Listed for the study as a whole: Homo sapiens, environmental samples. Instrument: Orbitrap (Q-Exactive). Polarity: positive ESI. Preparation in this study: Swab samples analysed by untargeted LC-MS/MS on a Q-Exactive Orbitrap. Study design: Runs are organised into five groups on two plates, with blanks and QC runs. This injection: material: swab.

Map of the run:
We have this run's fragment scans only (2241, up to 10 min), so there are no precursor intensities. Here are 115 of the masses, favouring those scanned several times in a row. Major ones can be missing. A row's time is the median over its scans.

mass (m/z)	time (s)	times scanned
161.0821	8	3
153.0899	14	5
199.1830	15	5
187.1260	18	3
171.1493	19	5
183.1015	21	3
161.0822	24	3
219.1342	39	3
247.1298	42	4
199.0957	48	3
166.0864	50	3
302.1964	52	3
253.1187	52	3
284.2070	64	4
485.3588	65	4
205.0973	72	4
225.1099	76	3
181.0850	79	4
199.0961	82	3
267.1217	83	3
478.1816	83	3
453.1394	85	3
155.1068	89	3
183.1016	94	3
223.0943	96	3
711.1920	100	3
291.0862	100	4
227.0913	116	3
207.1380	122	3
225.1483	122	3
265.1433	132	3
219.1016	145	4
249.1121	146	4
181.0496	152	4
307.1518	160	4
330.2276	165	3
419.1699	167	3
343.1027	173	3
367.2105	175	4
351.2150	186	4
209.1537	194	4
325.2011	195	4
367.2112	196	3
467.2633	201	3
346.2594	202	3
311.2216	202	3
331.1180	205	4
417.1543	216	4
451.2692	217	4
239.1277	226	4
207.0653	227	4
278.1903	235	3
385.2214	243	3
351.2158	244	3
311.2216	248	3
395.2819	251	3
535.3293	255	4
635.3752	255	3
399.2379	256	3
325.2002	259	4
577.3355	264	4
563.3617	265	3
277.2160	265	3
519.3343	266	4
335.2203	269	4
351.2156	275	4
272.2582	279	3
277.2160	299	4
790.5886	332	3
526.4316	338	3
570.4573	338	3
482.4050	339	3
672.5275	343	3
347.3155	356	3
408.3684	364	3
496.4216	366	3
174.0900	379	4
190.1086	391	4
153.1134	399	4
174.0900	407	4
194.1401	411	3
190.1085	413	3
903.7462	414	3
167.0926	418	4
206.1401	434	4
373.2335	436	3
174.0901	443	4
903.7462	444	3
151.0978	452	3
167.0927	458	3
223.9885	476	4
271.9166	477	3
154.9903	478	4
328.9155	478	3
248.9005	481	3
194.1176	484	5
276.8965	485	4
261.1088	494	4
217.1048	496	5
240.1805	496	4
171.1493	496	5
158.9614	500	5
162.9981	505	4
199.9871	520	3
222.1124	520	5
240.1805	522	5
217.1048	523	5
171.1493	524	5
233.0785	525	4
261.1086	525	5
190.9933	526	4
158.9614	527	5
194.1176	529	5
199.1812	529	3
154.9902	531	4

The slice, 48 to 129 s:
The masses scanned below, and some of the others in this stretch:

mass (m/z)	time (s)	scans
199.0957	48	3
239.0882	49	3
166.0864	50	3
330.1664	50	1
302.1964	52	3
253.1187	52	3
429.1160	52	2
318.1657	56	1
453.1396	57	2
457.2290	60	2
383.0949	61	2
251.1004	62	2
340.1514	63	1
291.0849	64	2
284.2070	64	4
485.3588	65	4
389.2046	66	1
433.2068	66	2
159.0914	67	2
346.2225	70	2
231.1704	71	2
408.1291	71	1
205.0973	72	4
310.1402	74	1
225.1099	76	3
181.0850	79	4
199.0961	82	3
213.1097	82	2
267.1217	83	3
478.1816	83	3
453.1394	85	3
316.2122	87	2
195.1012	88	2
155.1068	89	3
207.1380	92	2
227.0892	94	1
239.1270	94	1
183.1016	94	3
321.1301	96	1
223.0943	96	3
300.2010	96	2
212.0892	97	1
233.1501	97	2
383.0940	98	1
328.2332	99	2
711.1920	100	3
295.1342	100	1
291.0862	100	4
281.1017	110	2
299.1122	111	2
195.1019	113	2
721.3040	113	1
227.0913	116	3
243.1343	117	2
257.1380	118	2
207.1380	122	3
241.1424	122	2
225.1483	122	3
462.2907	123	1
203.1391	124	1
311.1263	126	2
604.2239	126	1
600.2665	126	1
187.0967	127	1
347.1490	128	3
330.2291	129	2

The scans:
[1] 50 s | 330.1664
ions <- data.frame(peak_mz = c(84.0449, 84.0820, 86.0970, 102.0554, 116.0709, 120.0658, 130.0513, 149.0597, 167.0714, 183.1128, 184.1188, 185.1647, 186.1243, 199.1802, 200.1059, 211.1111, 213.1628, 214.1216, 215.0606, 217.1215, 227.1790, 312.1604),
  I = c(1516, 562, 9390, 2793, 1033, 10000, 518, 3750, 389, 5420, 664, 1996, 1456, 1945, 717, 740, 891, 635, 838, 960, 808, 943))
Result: C14H24N3O6+; most likely C14H23N3O6 as [M+H]+. No structure assigned. A better scan would help confirm this. Estimated probability 0.88.
Chance of each structure for C14H23N3O6 [M+H]+: CC(=O)NC(C)C(=O)NC(C(=O)N1CCCC1C(=O)O)C(C)O (in silico) (11%); none of these (89%)
Peaks: 84.0449 C4H6NO+; 86.0970 C5H12N+; 102.0554 C4H8NO2+; 116.0709 C5H10NO2+; 120.0658 C4H10NO3+; 149.0597 C9H9O2+; 183.1128 C9H15N2O2+; 185.1647 C10H21N2O+; 186.1243 C8H16N3O2+; 199.1802 C11H23N2O+

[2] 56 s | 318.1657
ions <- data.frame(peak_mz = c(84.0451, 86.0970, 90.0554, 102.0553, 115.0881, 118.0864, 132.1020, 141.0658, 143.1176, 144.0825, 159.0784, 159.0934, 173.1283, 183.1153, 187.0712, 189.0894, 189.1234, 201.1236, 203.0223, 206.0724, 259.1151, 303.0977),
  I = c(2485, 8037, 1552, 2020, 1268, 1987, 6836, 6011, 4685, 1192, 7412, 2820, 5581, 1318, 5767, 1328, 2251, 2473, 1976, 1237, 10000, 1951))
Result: C13H24N3O6+; most likely C13H23N3O6 as [M+H]+. No structure assigned. Estimated probability 0.92.
Peaks: 84.0451 C4H6NO+; 86.0970 C5H12N+; 90.0554 C3H8NO2+; 102.0553 C4H8NO2+; 118.0864 C5H12NO2+; 132.1020 C6H14NO2+; 141.0658 C6H9N2O2+; 143.1176 C7H15N2O+; 159.0784 C9H9N3+•; 173.1283 C8H17N2O2+; 187.0712 C7H11N2O4+; 189.0894 C10H11N3O+•; 189.1234 C8H17N2O3+; 201.1236 C9H17N2O3+

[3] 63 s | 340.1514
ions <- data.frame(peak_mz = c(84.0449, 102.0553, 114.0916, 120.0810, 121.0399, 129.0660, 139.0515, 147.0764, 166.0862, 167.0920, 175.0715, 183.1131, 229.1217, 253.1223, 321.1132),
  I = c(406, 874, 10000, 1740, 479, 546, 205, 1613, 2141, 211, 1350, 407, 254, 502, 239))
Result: Tentatively Ser-Ser-Phe, NC(CO)C(=O)NC(CO)C(=O)NC(Cc1ccccc1)C(=O)O or a related isomer (C15H21N3O6, [M+H]+). Estimated probability 0.51.
Chance of each structure for C15H21N3O6 [M+H]+: Ser-Ser-Phe, NC(CO)C(=O)NC(CO)C(=O)NC(Cc1ccccc1)C(=O)O (32%); none of these (68%)
Peaks: 84.0449 C4H6NO+; 102.0553 C4H8NO2+; 114.0916 C6H12NO+; 120.0810 C8H10N+; 121.0399 C6H5N2O+; 129.0660 C5H9N2O2+; 147.0764 C5H11N2O3+; 166.0862 C9H12NO2+; 175.0715 C6H11N2O4+; 183.1131 C9H15N2O2+

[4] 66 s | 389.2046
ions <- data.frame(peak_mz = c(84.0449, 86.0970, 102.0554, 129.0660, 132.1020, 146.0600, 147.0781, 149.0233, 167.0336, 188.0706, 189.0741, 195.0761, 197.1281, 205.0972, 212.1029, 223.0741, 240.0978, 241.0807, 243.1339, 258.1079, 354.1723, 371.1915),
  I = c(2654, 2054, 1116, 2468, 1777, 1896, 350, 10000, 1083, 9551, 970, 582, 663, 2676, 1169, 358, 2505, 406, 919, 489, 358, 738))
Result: C16H29N4O7+; most likely C16H28N4O7 as [M+H]+. No structure assigned. A better scan would help confirm this. Estimated probability 0.76.
Chance of each structure for C16H28N4O7 [M+H]+: Gln-Glu-Ile, CCC(C)C(NC(=O)C(CCC(=O)O)NC(=O)C(N)CCC(N)=O)C(=O)O (5%); Gln-Glu-Leu, CC(C)CC(NC(=O)C(CCC(=O)O)NC(=O)C(N)CCC(N)=O)C(=O)O (5%); none of these (90%)
Peaks: 84.0449 C4H6NO+; 86.0970 C5H12N+; 102.0554 C4H8NO2+; 129.0660 C5H9N2O2+; 132.1020 C6H14NO2+; 146.0600 C9H8NO+; 149.0233 C8H5O3+; 167.0336 C8H7O4+; 188.0706 C11H10NO2+; 195.0761 C9H11N2O3+; 197.1281 C10H17N2O2+; 205.0972 C11H13N2O2+; 212.1029 C9H14N3O3+; 240.0978 C10H14N3O4+; 243.1339 C11H19N2O4+; 258.1079 C10H16N3O5+; 371.1915 C16H27N4O6+

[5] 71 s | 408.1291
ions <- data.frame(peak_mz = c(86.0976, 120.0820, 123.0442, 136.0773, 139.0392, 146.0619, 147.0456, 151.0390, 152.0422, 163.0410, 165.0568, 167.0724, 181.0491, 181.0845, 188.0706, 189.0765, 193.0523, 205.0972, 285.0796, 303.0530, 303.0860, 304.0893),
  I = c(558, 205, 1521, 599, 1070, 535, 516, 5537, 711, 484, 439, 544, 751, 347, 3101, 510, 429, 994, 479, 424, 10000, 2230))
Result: Fragments with one fitting formula: 139.0392 C7H7O3+, 123.0442 C7H7O2+. No confident formula. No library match.

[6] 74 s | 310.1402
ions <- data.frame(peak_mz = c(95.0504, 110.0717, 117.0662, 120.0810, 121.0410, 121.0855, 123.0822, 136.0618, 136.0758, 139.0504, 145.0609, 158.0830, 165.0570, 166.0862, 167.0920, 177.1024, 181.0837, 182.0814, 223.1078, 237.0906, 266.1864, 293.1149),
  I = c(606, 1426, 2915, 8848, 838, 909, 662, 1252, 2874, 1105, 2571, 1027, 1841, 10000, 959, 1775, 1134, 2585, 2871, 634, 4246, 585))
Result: Tentatively Ser-Gly-Phe, NC(CO)C(=O)NCC(=O)NC(Cc1ccccc1)C(=O)O or a related isomer (C14H19N3O5, [M+H]+). Estimated probability 0.59.
Peaks: 110.0717 C5H8N3+; 117.0662 C4H9N2O2+; 120.0810 C8H10N+; 136.0758 C8H10NO+; 139.0504 C6H7N2O2+; 145.0609 C5H9N2O3+; 158.0830 C10H10N2+•; 165.0570 C12H7N+•; 166.0862 C9H12NO2+; 177.1024 C10H13N2O+; 182.0814 C9H12NO3+; 223.1078 C11H15N2O3+

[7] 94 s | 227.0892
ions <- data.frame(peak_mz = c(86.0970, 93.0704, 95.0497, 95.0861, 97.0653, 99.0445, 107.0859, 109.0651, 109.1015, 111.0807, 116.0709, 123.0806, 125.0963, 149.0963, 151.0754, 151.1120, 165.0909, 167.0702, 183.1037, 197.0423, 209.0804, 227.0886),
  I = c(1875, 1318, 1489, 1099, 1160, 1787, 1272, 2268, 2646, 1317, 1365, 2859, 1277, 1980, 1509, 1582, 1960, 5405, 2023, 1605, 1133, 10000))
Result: Fragments with one fitting formula: 116.0709 C5H10NO2+, 111.0807 C7H11O+, 99.0445 C5H7O2+, 97.0653 C6H9O+, 95.0861 C7H11+. No confident formula. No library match.

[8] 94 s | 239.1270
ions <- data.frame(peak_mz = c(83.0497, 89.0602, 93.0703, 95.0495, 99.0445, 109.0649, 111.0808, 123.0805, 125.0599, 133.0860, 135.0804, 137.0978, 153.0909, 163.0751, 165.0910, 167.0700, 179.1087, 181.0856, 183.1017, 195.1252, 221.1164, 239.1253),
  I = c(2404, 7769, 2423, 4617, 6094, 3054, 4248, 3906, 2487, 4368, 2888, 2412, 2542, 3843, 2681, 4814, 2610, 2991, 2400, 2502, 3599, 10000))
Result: Mass differences fit H2O to 221.1164, C6H10O4 to 93.0703. Fragments with one fitting formula: 133.0860 C6H13O3+, 125.0599 C7H9O2+, 111.0808 C7H11O+, 109.0649 C7H9O+, 99.0445 C5H7O2+, 95.0495 C6H7O+, 93.0703 C7H9+, 89.0602 C4H9O2+, 83.0497 C5H7O+. Commonly read as 133.0860 (polyethylene glycol unit), 89.0602 (polyethylene glycol unit), though other structures fit. No confident formula. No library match.

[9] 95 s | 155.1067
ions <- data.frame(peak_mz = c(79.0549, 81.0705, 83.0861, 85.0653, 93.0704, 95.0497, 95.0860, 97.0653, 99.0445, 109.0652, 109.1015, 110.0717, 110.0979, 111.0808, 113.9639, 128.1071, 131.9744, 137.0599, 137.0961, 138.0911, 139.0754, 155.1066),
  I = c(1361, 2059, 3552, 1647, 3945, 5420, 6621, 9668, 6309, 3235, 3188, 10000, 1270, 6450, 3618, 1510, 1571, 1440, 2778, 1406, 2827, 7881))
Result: Composition C9H15O2+; not identified further. Possibly formed in the source. Estimated probability 1.00.
Peaks: 79.0549 C6H7+; 81.0705 C6H9+; 83.0861 C6H11+; 85.0653 C5H9O+; 93.0704 C7H9+; 95.0497 C6H7O+; 95.0860 C7H11+; 97.0653 C6H9O+; 99.0445 C5H7O2+; 109.0652 C7H9O+; 109.1015 C8H13+; 111.0808 C7H11O+; 137.0961 C9H13O+; 139.0754 C8H11O2+; 155.1066 precursor

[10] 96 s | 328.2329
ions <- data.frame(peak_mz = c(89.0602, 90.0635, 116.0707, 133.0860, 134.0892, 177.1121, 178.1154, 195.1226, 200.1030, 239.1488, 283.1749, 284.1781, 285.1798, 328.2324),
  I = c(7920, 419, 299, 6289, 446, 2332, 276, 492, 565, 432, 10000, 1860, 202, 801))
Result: [M+NH4]+ of C14H30O7; best candidate, uncertain: CCOCCOCCOCCOCCOCCOCCO. Estimated probability 0.62. Likely class: Organooxygen compounds.
Chance of each structure for C14H30O7 [M+NH4]+: CCOCCOCCOCCOCCOCCOCCO (62%); none of these (38%)
Peaks: 89.0602 C4H9O2+; 133.0860 C6H13O3+; 177.1121 C8H17O4+; 195.1226 C8H19O5+; 239.1488 C10H23O6+; 283.1749 C12H27O7+; 328.2324 precursor

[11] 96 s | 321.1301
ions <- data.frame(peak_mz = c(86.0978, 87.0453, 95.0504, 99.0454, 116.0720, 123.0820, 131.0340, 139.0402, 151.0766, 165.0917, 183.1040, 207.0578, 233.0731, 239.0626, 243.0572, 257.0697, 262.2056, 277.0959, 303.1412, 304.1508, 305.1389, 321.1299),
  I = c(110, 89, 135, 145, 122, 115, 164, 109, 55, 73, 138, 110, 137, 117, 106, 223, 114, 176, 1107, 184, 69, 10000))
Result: Fragments with one fitting formula: 165.0917 C10H13O2+, 131.0340 C5H7O4+. No confident formula. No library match.

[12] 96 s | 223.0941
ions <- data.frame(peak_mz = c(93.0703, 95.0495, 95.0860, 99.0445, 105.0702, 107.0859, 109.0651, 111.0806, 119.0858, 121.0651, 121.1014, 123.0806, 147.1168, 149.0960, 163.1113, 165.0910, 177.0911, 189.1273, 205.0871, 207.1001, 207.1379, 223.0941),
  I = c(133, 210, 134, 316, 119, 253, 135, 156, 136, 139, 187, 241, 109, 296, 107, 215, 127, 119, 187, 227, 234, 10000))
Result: C10H16NaO4+; most likely C10H16O4 as [M+Na]+. No structure assigned. Estimated probability 0.85.
Peaks: 93.0703 C7H9+; 95.0495 C6H7O+; 95.0860 C7H11+; 99.0445 C5H7O2+; 105.0702 C8H9+; 107.0859 C8H11+; 109.0651 C7H9O+; 111.0806 C7H11O+; 119.0858 C9H11+; 121.0651 C8H9O+; 121.1014 C9H13+; 149.0960 C10H13O+; 165.0910 C10H13O2+; 223.0941 precursor

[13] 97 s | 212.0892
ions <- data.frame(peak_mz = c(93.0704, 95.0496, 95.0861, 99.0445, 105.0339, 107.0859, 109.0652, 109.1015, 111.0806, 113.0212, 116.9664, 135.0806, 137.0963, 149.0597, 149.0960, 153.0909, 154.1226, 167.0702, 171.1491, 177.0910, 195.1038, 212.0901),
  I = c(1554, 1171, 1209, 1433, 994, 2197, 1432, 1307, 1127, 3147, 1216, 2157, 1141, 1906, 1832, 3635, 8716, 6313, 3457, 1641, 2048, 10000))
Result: Tentative composition C8H15NNaO4+. Another ion of the same compound would help confirm this. Much of the strong signal is not assigned to this ion.

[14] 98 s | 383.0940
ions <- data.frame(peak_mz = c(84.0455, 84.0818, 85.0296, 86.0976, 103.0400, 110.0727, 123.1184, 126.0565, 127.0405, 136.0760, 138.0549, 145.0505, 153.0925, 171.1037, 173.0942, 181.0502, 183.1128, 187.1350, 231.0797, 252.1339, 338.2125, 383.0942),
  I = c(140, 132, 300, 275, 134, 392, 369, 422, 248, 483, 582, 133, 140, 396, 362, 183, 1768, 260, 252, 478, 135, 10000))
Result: Fragments with one fitting formula: 138.0549 C7H8NO2+, 136.0760 C8H10NO+. Commonly read as 136.0760 (tyrosine immonium), though other structures fit. No confident formula. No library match.

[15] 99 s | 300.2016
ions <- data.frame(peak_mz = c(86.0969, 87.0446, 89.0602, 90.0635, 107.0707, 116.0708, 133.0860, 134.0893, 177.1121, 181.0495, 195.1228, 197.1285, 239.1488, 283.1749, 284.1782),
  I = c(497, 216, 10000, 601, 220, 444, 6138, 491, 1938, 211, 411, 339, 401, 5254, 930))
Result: Best structure, with high confidence: Hexaethylene glycol, OCCOCCOCCOCCOCCOCCO (C12H26O7, [M+NH4]+). Estimated probability 0.93. Likely class: Organooxygen compounds.
Chance of each structure for C12H26O7 [M+NH4]+: Hexaethylene glycol, OCCOCCOCCOCCOCCOCCO (93%); none of these (7%)
Peaks: 89.0602 C4H9O2+; 133.0860 C6H13O3+; 195.1228 C8H19O5+; 239.1488 C10H23O6+; 283.1749 C12H27O7+

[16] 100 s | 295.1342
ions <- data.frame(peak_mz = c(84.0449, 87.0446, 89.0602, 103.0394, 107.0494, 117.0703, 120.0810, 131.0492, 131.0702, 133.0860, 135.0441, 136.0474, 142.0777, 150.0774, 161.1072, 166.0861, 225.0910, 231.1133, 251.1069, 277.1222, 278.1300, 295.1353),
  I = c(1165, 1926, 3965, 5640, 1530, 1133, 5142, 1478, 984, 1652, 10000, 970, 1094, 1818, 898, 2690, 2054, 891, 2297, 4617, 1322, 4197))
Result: Fragments with one fitting formula: 150.0774 C6H8N5+, 133.0860 C6H13O3+, 131.0702 C6H11O3+, 120.0810 C8H10N+, 117.0703 C9H9+, 107.0494 C7H7O+, 103.0394 C4H7O3+, 89.0602 C4H9O2+, 87.0446 C4H7O2+, 84.0449 C4H6NO+. Commonly read as 133.0860 (polyethylene glycol unit), 120.0810 (phenylalanine immonium), 89.0602 (polyethylene glycol unit), though other structures fit. No confident formula. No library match.

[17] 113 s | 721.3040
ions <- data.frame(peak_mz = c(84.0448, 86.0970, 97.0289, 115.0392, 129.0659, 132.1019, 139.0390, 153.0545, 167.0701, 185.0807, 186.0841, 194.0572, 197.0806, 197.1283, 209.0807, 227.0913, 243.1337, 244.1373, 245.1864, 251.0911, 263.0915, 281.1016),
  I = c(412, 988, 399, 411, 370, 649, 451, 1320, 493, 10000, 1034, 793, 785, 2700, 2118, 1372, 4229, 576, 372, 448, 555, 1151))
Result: Fragments with one fitting formula: 153.0545 C8H9O3+, 132.1019 C6H14NO2+, 86.0970 C5H12N+. No confident formula. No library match.

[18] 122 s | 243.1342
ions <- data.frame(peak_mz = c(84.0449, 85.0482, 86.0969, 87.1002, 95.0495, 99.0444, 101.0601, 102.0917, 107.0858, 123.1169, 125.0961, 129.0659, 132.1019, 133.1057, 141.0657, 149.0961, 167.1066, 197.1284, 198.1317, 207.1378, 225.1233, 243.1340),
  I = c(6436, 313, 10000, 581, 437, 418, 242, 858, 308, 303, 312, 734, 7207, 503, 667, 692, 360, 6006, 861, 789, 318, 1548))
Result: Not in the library, but it fragments like Pyroglutamylvaline (CC(C)C(NC(=O)C1CCC(=O)N1)C(=O)O) offset by +14.0157 = +CH2. Likely C11H18N2O4, observed as [M+H]+. The scaffold is a hypothesis.
Peaks: 84.0449 C4H6NO+; 86.0969 C5H12N+; 129.0659 C5H9N2O2+; 132.1019 C6H14NO2+; 197.1284 C10H17N2O2+; 225.1233 C11H17N2O3+; 243.1340 precursor

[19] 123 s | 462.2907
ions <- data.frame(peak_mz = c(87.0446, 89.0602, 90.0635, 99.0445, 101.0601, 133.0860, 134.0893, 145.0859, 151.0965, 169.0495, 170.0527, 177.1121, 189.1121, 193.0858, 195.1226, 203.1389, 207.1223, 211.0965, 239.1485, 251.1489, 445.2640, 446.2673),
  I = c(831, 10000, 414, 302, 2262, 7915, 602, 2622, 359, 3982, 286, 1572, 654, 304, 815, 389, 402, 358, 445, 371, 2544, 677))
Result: C19H44NO11+; most likely C19H40O11 as [M+NH4]+. No structure assigned. Estimated probability 0.98. Likely class: Glycerolipids.
Peaks: 87.0446 C4H7O2+; 89.0602 C4H9O2+; 101.0601 C5H9O2+; 133.0860 C6H13O3+; 145.0859 C7H13O3+; 169.0495 C8H9O4+; 177.1121 C8H17O4+; 189.1121 C9H17O4+; 195.1226 C8H19O5+; 207.1223 C9H19O5+; 239.1485 C10H23O6+; 445.2640 C19H41O11+

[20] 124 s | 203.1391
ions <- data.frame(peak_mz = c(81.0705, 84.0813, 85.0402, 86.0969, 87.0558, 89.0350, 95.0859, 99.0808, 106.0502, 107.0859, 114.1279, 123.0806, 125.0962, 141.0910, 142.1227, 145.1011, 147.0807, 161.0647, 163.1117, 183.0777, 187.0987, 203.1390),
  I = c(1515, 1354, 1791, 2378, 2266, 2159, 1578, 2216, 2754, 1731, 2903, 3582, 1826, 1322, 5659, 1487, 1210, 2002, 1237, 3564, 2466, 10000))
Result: Composition C9H19N2O3+; not identified further. Estimated probability 0.99.
Peaks: 81.0705 C6H9+; 84.0813 C5H10N+; 85.0402 C3H5N2O+; 86.0969 C5H12N+; 87.0558 C3H7N2O+; 89.0350 C2H5N2O2+; 95.0859 C7H11+; 99.0808 C6H11O+; 106.0502 C3H8NO3+; 107.0859 C8H11+; 114.1279 C7H16N+; 141.0910 C8H13O2+; 142.1227 C8H16NO+; 203.1390 precursor

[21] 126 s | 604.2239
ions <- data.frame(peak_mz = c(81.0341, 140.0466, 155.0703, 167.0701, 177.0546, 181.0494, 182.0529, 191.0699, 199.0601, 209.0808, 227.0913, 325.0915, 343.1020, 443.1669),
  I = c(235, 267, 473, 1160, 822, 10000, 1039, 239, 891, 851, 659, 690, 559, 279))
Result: C26H38NO15+; most likely C26H34O15 as [M+NH4]+. No structure assigned. Estimated probability 1.00. Likely class: Tannins.
Chance of each structure for C26H34O15 [M+NH4]+: COc1cc(C(=O)OCC2OC(OC(CO)C(O)c3cc(OC)c(O)c(OC)c3)C(O)C(O)C2O)cc(OC)c1O (45%); COc1cc(C(=O)OCC2OC(Oc3c(OC)cc(C(O)C(O)CO)cc3OC)C(O)C(O)C2O)cc(OC)c1O (in silico) (10%); none of these (45%)
Peaks: 155.0703 C8H11O3+; 167.0701 C9H11O3+; 177.0546 C10H9O3+; 181.0494 C9H9O4+; 199.0601 C9H11O5+; 209.0808 C11H13O4+; 227.0913 C11H15O5+; 325.0915 C15H17O8+; 343.1020 C15H19O9+

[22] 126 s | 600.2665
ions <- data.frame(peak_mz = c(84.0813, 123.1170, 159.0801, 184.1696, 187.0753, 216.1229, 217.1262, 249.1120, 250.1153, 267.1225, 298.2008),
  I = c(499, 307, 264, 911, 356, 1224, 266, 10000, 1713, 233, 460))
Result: Level 3: C28H38O13 | [M+NH4]+ | Lyoniresinol 9'-glucoside or isomer | C1(O)C(O)C(CO)OC(OCC2C(CO)Cc3cc(OC)c(O)c(OC)c3C2c2cc(OC)c(O)c(OC)c2)C1O Ambiguous: COc1cc(C2c3cc(OC)c(OC4OC(CO)C(O)C(O)C4O)c(OC)c3CC(CO)C2CO)cc(OC)c1O fits too.
Peaks: 159.0801 C11H11O+; 187.0753 C12H11O2+; 249.1120 C14H17O4+; 267.1225 C14H19O5+

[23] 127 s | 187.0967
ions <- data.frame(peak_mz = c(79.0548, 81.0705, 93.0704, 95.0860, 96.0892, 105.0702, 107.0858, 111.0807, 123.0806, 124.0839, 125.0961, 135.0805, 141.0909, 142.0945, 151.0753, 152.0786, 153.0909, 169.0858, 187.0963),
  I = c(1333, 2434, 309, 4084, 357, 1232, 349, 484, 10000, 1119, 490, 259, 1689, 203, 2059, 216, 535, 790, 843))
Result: Composition C9H15O4+; not identified further. Possibly formed in the source. Estimated probability 1.00.
Peaks: 79.0548 C6H7+; 81.0705 C6H9+; 95.0860 C7H11+; 105.0702 C8H9+; 111.0807 C7H11O+; 141.0909 C8H13O2+; 151.0753 C9H11O2+; 169.0858 C9H13O3+; 187.0963 precursor

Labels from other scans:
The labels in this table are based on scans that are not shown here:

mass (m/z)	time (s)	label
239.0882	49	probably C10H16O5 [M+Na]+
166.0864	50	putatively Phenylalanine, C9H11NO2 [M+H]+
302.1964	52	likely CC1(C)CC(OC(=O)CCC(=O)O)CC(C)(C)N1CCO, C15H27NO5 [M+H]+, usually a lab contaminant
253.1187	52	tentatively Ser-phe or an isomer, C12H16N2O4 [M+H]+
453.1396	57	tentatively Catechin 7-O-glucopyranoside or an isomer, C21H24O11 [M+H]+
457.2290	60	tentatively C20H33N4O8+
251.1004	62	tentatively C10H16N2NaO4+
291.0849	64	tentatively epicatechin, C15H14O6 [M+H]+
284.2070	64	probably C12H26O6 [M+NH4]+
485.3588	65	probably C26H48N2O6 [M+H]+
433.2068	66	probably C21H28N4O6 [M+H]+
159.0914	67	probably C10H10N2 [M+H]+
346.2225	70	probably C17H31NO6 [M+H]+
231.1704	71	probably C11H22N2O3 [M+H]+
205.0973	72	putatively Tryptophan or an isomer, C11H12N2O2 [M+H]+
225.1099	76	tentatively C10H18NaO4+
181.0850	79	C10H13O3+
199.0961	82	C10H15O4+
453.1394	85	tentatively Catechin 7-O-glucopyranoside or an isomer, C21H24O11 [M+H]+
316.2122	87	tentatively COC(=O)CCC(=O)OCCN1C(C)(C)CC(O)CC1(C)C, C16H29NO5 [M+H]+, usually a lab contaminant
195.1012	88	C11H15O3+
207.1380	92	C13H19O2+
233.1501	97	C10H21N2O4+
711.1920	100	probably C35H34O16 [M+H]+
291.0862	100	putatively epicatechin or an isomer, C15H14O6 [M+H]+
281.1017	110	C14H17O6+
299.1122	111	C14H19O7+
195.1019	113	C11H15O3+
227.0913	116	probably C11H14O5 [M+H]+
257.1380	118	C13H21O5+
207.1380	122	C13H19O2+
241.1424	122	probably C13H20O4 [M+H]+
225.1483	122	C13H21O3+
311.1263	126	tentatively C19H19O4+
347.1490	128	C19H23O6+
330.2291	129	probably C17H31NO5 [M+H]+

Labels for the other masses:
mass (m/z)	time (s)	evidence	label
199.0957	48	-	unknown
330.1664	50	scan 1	probably C14H23N3O6 [M+H]+
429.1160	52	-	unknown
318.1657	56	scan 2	probably C13H23N3O6 [M+H]+
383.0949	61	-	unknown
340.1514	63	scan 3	tentatively Ser-Ser-Phe or an isomer, C15H21N3O6 [M+H]+
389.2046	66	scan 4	probably C16H28N4O7 [M+H]+
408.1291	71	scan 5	unknown
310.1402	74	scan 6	tentatively Ser-Gly-Phe or an isomer, C14H19N3O5 [M+H]+
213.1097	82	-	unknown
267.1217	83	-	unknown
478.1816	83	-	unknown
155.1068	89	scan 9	C9H15O2+
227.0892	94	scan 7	unknown
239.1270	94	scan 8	unknown
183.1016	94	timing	probably [M+H-H2O]+ of the molecule that gives 223.0943 (C10H16O4)
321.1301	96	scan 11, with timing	probably [M+K]+ of the molecule that gives 300.2010 (Hexaethylene glycol), usually a lab contaminant
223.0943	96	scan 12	probably C10H16O4 [M+Na]+
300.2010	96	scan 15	Hexaethylene glycol, C12H26O7 [M+NH4]+, usually a lab contaminant
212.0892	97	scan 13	tentatively C8H15NNaO4+ (the spectrum may be mixed)
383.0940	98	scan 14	unknown
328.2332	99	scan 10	tentatively CCOCCOCCOCCOCCOCCOCCO, C14H30O7 [M+NH4]+, usually a lab contaminant
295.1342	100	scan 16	unknown
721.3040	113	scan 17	unknown
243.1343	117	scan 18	probably C11H18N2O4 [M+H]+
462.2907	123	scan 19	probably C19H40O11 [M+NH4]+, in a PEG-type series, so probably a contaminant
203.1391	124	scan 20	C9H19N2O3+
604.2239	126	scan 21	probably C26H34O15 [M+NH4]+
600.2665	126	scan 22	tentatively Lyoniresinol 9'-glucoside or an isomer, C28H38O13 [M+NH4]+
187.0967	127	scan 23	C9H15O4+

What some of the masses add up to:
- At 96 s, 2 masses probably come from one molecule, C10H16O4: 223.0943 [M+Na]+ and 183.1016 [M+H-H2O]+.
- At 96 s, 2 masses probably come from one molecule, Hexaethylene glycol (C12H26O7), usually a lab contaminant: 300.2010 [M+NH4]+ and 321.1301 [M+K]+.